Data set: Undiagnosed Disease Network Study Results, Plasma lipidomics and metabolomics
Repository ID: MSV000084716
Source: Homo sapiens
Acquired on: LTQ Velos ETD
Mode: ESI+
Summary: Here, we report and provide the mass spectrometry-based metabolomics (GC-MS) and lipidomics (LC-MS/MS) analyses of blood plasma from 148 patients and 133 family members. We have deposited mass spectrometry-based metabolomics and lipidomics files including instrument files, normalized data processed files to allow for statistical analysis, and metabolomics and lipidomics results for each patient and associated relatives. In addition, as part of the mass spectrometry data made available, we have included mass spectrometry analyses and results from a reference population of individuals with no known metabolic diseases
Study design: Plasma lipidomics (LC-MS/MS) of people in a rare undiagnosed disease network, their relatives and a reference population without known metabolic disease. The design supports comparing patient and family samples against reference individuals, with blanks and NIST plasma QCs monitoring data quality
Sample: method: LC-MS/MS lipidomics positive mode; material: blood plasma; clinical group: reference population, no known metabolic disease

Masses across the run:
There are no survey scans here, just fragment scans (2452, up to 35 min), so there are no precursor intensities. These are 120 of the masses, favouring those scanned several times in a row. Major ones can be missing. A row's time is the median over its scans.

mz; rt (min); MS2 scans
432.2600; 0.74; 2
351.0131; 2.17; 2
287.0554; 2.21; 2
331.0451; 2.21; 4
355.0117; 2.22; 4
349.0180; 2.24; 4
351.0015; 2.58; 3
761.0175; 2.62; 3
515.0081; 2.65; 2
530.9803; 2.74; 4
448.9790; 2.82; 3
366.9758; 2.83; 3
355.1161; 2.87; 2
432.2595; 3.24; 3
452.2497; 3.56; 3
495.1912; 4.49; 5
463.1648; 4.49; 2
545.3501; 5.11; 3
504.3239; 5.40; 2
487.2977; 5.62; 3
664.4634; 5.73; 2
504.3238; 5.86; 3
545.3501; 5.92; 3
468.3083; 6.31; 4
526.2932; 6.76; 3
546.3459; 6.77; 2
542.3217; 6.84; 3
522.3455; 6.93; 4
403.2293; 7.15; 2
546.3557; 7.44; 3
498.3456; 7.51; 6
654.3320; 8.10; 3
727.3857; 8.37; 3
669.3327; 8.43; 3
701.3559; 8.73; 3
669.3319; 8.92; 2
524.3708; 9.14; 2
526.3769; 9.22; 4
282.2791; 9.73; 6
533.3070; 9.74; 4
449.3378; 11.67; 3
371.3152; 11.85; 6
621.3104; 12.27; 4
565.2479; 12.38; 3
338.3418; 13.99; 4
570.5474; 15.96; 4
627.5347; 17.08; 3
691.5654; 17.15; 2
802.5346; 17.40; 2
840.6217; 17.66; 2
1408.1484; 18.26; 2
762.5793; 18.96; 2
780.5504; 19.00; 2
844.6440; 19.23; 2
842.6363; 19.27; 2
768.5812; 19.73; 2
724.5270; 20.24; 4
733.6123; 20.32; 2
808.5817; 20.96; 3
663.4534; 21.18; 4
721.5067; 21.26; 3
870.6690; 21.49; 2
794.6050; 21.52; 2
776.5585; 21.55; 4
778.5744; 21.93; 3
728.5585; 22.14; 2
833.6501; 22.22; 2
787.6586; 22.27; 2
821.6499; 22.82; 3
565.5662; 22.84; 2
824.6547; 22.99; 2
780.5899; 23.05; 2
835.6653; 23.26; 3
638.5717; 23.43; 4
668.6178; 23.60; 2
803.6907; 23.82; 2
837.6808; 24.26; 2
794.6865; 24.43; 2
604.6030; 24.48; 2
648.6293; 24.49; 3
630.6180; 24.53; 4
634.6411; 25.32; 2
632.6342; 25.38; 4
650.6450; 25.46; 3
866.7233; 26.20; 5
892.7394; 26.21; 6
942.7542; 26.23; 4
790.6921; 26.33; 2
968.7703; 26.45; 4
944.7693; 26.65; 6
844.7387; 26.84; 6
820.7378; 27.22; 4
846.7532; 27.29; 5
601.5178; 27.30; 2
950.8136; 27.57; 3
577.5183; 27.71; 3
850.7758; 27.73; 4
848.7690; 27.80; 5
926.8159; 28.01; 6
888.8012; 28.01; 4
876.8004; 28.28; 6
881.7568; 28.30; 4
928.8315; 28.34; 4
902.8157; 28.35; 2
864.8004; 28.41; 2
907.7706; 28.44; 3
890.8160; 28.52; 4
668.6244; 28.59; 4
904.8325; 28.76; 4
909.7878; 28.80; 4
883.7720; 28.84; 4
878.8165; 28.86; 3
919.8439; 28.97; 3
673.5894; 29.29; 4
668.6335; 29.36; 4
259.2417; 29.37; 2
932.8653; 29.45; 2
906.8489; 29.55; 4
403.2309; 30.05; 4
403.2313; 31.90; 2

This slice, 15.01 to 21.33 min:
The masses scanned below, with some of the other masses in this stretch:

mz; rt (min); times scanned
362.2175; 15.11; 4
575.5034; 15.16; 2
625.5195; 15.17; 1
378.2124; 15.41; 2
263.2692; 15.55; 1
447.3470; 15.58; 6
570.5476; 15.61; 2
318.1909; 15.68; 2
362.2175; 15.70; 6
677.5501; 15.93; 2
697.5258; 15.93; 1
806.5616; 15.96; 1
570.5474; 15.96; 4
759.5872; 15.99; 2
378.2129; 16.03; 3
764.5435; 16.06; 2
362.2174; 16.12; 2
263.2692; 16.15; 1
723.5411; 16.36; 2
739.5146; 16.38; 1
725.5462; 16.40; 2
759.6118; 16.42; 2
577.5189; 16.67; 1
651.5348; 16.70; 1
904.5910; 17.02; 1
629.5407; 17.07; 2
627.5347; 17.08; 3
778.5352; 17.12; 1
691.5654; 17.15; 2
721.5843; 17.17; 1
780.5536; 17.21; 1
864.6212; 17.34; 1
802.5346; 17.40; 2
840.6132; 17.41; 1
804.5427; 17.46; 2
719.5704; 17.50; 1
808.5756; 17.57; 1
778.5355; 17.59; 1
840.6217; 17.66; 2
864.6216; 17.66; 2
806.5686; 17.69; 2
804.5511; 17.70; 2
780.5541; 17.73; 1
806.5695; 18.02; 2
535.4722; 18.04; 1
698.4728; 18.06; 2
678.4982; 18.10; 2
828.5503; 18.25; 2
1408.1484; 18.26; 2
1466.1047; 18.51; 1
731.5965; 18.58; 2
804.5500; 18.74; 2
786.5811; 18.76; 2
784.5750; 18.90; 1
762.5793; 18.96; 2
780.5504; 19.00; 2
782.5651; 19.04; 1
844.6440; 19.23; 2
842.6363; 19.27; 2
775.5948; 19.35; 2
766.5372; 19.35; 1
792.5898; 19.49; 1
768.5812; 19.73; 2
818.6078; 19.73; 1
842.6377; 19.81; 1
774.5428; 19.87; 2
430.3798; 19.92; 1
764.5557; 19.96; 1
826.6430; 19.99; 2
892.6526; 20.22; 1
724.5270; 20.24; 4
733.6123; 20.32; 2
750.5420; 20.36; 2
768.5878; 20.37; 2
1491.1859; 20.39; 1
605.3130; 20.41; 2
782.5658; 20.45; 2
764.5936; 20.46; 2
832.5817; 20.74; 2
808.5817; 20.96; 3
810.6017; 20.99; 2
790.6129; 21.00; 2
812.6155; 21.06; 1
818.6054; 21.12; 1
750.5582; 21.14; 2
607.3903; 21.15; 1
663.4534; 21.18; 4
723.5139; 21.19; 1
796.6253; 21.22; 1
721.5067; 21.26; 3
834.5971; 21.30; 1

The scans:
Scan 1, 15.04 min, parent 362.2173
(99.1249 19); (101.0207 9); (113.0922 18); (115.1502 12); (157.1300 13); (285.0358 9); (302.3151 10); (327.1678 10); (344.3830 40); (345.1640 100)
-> The ion is C17H32NO7+. A better scan would help confirm this.

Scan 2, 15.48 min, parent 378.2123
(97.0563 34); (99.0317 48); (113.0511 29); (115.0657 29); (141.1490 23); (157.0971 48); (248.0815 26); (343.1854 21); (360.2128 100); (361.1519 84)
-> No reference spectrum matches. Formula: undetermined. By mass alone: 157.0971 C7H13N2O2+.

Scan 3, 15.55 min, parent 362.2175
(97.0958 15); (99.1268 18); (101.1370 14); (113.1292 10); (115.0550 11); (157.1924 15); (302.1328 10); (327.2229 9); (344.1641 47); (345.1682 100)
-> The ion is C17H32NO7+. A better scan would help confirm this.

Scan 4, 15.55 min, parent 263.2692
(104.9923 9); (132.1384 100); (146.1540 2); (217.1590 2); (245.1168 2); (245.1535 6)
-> Tentative composition C14H35N2O2+. Confidence 0.74.
Assigned peaks:
  132.1384 C7H18NO+

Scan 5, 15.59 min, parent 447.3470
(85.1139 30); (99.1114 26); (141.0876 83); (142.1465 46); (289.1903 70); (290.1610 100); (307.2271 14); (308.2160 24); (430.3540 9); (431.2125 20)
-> Tentative composition C28H47O4+. Some main peaks are unassigned, so the spectrum may be mixed.

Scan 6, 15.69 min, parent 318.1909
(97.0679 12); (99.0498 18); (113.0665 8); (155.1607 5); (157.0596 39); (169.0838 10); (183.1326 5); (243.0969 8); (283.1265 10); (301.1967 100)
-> The ion is C15H28NO6+. A better scan would help confirm this. Some main peaks are unassigned, so the spectrum may be mixed.

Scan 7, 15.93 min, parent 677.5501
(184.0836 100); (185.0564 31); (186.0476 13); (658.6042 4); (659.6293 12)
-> Tentative composition C37H76N2O6P+. The selected precursor is its M+2 isotope peak. Confidence 0.62.

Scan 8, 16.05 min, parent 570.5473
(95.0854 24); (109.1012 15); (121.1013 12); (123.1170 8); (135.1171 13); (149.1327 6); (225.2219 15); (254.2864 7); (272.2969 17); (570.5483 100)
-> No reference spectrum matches. Formula: undetermined. By mass alone: 149.1327 C11H17+, 135.1171 C10H15+, 123.1170 C9H15+, 121.1013 C9H13+, 109.1012 C8H13+, 95.0854 C7H11+.

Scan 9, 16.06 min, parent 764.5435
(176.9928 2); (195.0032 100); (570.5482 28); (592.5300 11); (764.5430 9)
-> Tentative composition C40H79NO10P+. A better scan would help confirm this. Some main peaks are unassigned, so the spectrum may be mixed.

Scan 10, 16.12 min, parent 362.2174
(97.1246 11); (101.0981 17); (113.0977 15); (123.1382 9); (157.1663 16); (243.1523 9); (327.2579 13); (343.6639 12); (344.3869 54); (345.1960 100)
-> The ion is C17H32NO7+. A better scan would help confirm this.

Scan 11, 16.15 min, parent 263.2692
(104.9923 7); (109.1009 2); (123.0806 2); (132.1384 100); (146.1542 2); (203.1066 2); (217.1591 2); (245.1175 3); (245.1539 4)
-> Tentative composition C14H35N2O2+. Confidence 0.74.
Assigned peaks:
  132.1384 C7H18NO+

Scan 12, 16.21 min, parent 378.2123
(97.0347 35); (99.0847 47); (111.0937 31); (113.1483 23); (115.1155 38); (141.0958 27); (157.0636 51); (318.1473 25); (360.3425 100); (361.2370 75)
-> Tentative composition C17H32NO8+. A better scan would help confirm this.

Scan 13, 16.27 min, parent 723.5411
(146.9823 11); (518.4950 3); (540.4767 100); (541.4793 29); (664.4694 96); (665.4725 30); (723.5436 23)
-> Tentatively the lipid SM 34:2;O2 (C39H77N2O6P, [M+Na]+). Confidence 0.54.
Assigned peaks:
  146.9823 C2H5NaO4P+
  664.4694 C36H68NNaO6P+ (C3H9N lost)
  723.5436 C39H77N2NaO6P+ (precursor)

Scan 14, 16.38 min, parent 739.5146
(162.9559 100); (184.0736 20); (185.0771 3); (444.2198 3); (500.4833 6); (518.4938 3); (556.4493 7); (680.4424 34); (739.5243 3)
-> Comes out with scan 13, and the two masses fit one molecule, C39H77N2O6P, as [M+Na]+ there and [M+K]+ here. Likely the lipid SM 34:2;O2 (C39H77N2O6P, [M+K]+). Confidence 0.79.
Assigned peaks:
  162.9559 C2H5KO4P+
  500.4833 C34H62NO+
  680.4424 C36H68KNO6P+ (C3H9N lost)
  739.5243 C39H77KN2O6P+ (precursor)

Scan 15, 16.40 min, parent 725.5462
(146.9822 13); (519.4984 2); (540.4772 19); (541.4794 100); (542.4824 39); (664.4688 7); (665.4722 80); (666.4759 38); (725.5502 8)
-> Tentatively the lipid SM 34:2;O2 (C39H77N2O6P, [M+Na]+). The selected precursor is its M+2 isotope peak. Confidence 0.68.

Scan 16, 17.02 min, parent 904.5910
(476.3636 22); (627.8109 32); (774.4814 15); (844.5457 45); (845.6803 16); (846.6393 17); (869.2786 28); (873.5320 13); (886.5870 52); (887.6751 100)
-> Tentative composition C47H87NO13P+. A better scan would help confirm this.

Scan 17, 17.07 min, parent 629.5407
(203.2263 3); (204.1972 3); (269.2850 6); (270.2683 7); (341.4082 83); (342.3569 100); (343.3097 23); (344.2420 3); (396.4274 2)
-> Tentative composition C41H71O4+. The selected precursor is its M+2 isotope peak.

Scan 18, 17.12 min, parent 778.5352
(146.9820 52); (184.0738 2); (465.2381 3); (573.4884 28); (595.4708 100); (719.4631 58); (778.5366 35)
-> Tentative composition C42H78NNaO8P+. Confidence 0.51. Class: Glycerophospholipids.
Assigned peaks:
  146.9820 C2H5NaO4P+
  573.4884 C37H65O4+
  719.4631 C39H69NaO8P+ (C3H9N lost)
  778.5366 C42H78NNaO8P+ (precursor)

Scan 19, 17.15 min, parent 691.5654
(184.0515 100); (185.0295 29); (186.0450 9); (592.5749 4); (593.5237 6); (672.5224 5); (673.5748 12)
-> Likely inorganic or metal-containing ion. A better scan would help confirm this. Confidence 0.74.

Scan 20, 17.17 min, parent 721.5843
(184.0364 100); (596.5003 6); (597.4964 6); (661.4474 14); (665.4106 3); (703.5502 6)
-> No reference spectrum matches. Tentative formulas, best first: C39H82N2O7P+ 0.35.

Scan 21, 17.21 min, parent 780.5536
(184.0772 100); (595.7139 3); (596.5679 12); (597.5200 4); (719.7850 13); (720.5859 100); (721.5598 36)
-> Tentative composition C44H79NO8P+. A better scan would help confirm this.

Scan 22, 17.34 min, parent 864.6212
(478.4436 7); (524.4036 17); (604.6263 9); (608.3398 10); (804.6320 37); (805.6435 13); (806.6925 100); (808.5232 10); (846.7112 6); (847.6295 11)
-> Tentative composition C46H90NO11S+. A better scan would help confirm this. Some main peaks are unassigned, so the spectrum may be mixed.

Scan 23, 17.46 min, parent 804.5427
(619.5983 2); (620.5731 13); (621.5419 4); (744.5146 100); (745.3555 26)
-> The ion is C44H78NNaO8P+. The selected precursor is its M+2 isotope peak.

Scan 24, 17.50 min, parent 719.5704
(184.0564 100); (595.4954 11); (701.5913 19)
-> Tentative composition C39H80N2O7P+. A better scan would help confirm this.

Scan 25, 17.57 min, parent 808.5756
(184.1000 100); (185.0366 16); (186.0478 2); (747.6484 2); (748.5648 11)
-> Tentative composition C46H81NO8P+. The selected precursor is its M+2 isotope peak.

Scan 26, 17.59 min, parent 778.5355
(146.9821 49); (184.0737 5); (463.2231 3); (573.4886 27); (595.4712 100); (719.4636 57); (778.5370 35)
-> Tentative composition C42H78NNaO8P+. Confidence 0.51. Class: Glycerophospholipids.
Assigned peaks:
  146.9821 C2H5NaO4P+
  573.4886 C37H65O4+
  719.4636 C39H69NaO8P+ (C3H9N lost)
  778.5370 C42H78NNaO8P+ (precursor)

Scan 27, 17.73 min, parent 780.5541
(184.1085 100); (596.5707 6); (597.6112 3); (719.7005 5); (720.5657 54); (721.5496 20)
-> Tentative composition C44H79NO8P+. A better scan would help confirm this.

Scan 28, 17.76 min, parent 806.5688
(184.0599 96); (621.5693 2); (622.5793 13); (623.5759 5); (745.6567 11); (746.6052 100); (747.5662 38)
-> Tentative composition C46H81NO8P+.

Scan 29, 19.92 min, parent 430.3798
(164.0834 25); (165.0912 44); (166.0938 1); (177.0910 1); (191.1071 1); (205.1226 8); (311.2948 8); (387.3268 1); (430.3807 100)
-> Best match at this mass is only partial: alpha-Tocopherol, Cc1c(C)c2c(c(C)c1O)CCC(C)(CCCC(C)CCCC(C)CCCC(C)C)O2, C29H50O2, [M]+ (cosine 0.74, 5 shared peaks). Formula: undetermined.

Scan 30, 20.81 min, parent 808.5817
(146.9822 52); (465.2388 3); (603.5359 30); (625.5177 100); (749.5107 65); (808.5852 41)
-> Tentative composition C44H84NNaO8P+. Confidence 0.64. Class: Glycerophospholipids.
Assigned peaks:
  146.9822 C2H5NaO4P+
  603.5359 C39H71O4+
  749.5107 C41H75NaO8P+ (C3H9N lost)
  808.5852 C44H84NNaO8P+ (precursor)

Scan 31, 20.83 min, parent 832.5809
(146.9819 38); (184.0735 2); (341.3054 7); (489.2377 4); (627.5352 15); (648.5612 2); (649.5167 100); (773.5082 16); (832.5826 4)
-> Tentatively the lipid PC 38:4 (C46H84NO8P, [M+Na]+). Confidence 0.50.
Assigned peaks:
  146.9819 C2H5NaO4P+
  341.3054 C21H41O3+
  489.2377 C25H39NaO6P+
  773.5082 C43H75NaO8P+ (C3H9N lost)
  832.5826 C46H84NNaO8P+ (precursor)

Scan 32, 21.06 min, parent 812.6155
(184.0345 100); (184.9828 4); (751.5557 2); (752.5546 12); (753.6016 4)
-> The ion is C46H87NO8P+. A better scan would help confirm this.

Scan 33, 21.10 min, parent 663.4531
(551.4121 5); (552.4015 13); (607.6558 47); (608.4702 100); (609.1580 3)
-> The ion is C42H64O4P+. A better scan would help confirm this. Some main peaks are unassigned, so the spectrum may be mixed.

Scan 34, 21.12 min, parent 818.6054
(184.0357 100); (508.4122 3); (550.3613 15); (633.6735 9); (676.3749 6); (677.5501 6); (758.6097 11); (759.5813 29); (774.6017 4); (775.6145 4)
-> Tentative composition C48H85NO7P+. A better scan would help confirm this.

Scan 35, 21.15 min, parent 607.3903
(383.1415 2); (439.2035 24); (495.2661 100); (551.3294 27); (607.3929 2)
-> C38H56O4P+; most likely C38H55O4P as [M+H]+. No structure assigned. Confidence 0.88. Class: Organic phosphoric acids and derivatives.
Assigned peaks:
  439.2035 C26H32O4P+
  495.2661 C30H40O4P+
  551.3294 C34H48O4P+ (C4H8 lost)
  607.3929 C38H56O4P+ (precursor)
Possible structures for C38H55O4P [M+H]+ (probability):
  CC(C)(C)c1ccc(OP(=O)(Oc2ccc(C(C)(C)C)cc2C(C)(C)C)Oc2ccc(C(C)(C)C)cc2C(C)(C)C)cc1 (in silico) 16%
  (2-tert-butylphenyl) bis(2,4-ditert-butylphenyl) phosphate, CC(C)(C)c1ccc(OP(=O)(Oc2ccccc2C(C)(C)C)Oc2ccc(C(C)(C)C)cc2C(C)(C)C)c(C(C)(C)C)c1 4%
  something else 80%

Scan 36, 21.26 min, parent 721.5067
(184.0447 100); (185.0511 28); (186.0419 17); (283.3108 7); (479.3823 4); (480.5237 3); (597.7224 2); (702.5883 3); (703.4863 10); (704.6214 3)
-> Tentative composition C38H73O12+. A better scan would help confirm this. Some main peaks are unassigned, so the spectrum may be mixed.

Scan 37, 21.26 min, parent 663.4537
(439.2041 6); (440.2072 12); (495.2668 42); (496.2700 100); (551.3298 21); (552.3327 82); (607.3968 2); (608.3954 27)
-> Likely Tris(2,4-di-tert-butylphenyl)phosphate, CC(C)(C)c1ccc(OP(=O)(Oc2ccc(C(C)(C)C)cc2C(C)(C)C)Oc2ccc(C(C)(C)C)cc2C(C)(C)C)c(C(C)(C)C)c1 (C42H63O4P, [M+H]+).

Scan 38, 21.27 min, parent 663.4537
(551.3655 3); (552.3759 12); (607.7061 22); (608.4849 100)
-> The ion is C42H64O4P+. A better scan would help confirm this.

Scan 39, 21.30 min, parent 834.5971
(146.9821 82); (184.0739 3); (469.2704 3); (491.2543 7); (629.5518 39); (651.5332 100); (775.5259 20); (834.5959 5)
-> Tentative composition C46H86NNaO8P+. Confidence 0.59. Class: Glycerophospholipids.
Assigned peaks:
  146.9821 C2H5NaO4P+
  491.2543 C25H41NaO6P+
  629.5518 C41H73O4+
  775.5259 C43H77NaO8P+ (C3H9N lost)
  834.5959 C46H86NNaO8P+ (precursor)

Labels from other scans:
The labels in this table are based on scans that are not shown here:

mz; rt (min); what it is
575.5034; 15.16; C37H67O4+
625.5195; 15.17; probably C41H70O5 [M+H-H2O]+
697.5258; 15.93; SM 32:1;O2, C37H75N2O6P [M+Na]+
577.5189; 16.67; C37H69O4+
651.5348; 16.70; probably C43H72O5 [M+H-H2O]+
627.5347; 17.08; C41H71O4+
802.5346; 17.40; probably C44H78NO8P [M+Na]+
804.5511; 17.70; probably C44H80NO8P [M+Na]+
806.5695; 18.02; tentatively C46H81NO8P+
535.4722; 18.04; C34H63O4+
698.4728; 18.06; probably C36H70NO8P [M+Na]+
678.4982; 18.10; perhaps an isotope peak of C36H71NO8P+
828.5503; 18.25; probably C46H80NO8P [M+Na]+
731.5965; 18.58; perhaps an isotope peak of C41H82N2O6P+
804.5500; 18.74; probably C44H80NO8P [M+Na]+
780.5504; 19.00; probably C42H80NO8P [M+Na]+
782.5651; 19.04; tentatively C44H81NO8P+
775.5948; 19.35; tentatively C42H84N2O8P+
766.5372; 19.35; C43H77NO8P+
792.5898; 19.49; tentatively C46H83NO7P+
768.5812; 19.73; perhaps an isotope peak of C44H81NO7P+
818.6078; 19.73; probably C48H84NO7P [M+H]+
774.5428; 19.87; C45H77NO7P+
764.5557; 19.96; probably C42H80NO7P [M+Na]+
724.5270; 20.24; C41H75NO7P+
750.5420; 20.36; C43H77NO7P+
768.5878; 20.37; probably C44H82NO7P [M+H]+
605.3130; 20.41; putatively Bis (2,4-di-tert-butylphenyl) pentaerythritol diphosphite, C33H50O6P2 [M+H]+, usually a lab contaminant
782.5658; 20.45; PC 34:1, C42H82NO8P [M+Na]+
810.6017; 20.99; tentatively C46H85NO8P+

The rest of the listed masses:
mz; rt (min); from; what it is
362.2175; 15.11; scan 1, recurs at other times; probably C17H32NO7+ (perhaps background, or a peak's tail)
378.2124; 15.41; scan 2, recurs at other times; unlabelled (perhaps background, or a peak's tail)
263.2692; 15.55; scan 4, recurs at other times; tentatively C14H35N2O2+ (perhaps background, or a peak's tail)
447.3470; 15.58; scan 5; tentatively C28H47O4+ (the spectrum may be mixed)
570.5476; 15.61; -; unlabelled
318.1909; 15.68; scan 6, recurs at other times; probably C15H28NO6+ (the spectrum may be mixed) (perhaps background, or a peak's tail)
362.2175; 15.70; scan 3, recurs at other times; probably C17H32NO7+ (perhaps background, or a peak's tail)
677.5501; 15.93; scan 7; perhaps an isotope peak of C37H76N2O6P+
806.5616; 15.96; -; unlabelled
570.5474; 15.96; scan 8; unlabelled
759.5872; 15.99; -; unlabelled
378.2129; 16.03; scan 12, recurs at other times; tentatively C17H32NO8+ (perhaps background, or a peak's tail)
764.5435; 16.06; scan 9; tentatively C40H79NO10P+ (the spectrum may be mixed)
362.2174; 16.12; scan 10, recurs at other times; probably C17H32NO7+ (perhaps background, or a peak's tail)
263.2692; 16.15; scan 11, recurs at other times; tentatively C14H35N2O2+ (perhaps background, or a peak's tail)
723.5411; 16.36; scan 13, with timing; probably [M+Na]+ of the molecule that gives 739.5146 (likely SM 34:2;O2)
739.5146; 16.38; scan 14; likely SM 34:2;O2, C39H77N2O6P [M+K]+
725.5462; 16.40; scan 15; perhaps an isotope peak of C39H77N2NaO6P+
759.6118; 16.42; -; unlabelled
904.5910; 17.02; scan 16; tentatively C47H87NO13P+
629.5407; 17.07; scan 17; perhaps an isotope peak of C41H71O4+
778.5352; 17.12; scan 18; tentatively C42H78NNaO8P+
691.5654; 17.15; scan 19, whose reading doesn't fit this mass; unlabelled
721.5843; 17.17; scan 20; unlabelled
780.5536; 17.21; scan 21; tentatively C44H79NO8P+
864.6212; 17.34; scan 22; tentatively C46H90NO11S+ (the spectrum may be mixed)
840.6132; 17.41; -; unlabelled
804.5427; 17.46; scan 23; perhaps an isotope peak of C44H78NNaO8P+
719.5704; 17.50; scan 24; tentatively C39H80N2O7P+
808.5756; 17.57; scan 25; perhaps an isotope peak of C46H81NO8P+
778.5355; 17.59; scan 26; tentatively C42H78NNaO8P+
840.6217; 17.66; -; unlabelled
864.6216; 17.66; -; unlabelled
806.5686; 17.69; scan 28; tentatively C46H81NO8P+
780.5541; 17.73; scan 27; tentatively C44H79NO8P+
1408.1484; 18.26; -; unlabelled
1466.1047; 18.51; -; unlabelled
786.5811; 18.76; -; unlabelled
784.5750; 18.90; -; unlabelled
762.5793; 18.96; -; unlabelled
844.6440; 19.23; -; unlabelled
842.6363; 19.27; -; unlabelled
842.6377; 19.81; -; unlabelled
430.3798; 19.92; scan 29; unlabelled
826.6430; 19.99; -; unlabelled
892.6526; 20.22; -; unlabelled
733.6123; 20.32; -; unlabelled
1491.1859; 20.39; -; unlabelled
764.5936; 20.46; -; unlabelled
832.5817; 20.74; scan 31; tentatively PC 38:4, C46H84NO8P [M+Na]+
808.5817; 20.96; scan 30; tentatively C44H84NNaO8P+
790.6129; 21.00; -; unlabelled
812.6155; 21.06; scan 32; probably C46H87NO8P+
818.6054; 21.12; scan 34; tentatively C48H85NO7P+
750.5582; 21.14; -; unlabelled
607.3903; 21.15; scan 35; probably C38H55O4P [M+H]+
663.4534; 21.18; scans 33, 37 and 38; likely Tris(2,4-di-tert-butylphenyl)phosphate, C42H63O4P [M+H]+, usually a lab contaminant
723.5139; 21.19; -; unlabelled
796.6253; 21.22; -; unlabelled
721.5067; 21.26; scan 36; tentatively C38H73O12+ (the spectrum may be mixed)
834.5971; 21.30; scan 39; tentatively C46H86NNaO8P+

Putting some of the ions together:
- At 16.38 min, 2 masses probably come from one molecule, likely SM 34:2;O2 (C39H77N2O6P): 739.5146 [M+K]+ and 723.5411 [M+Na]+.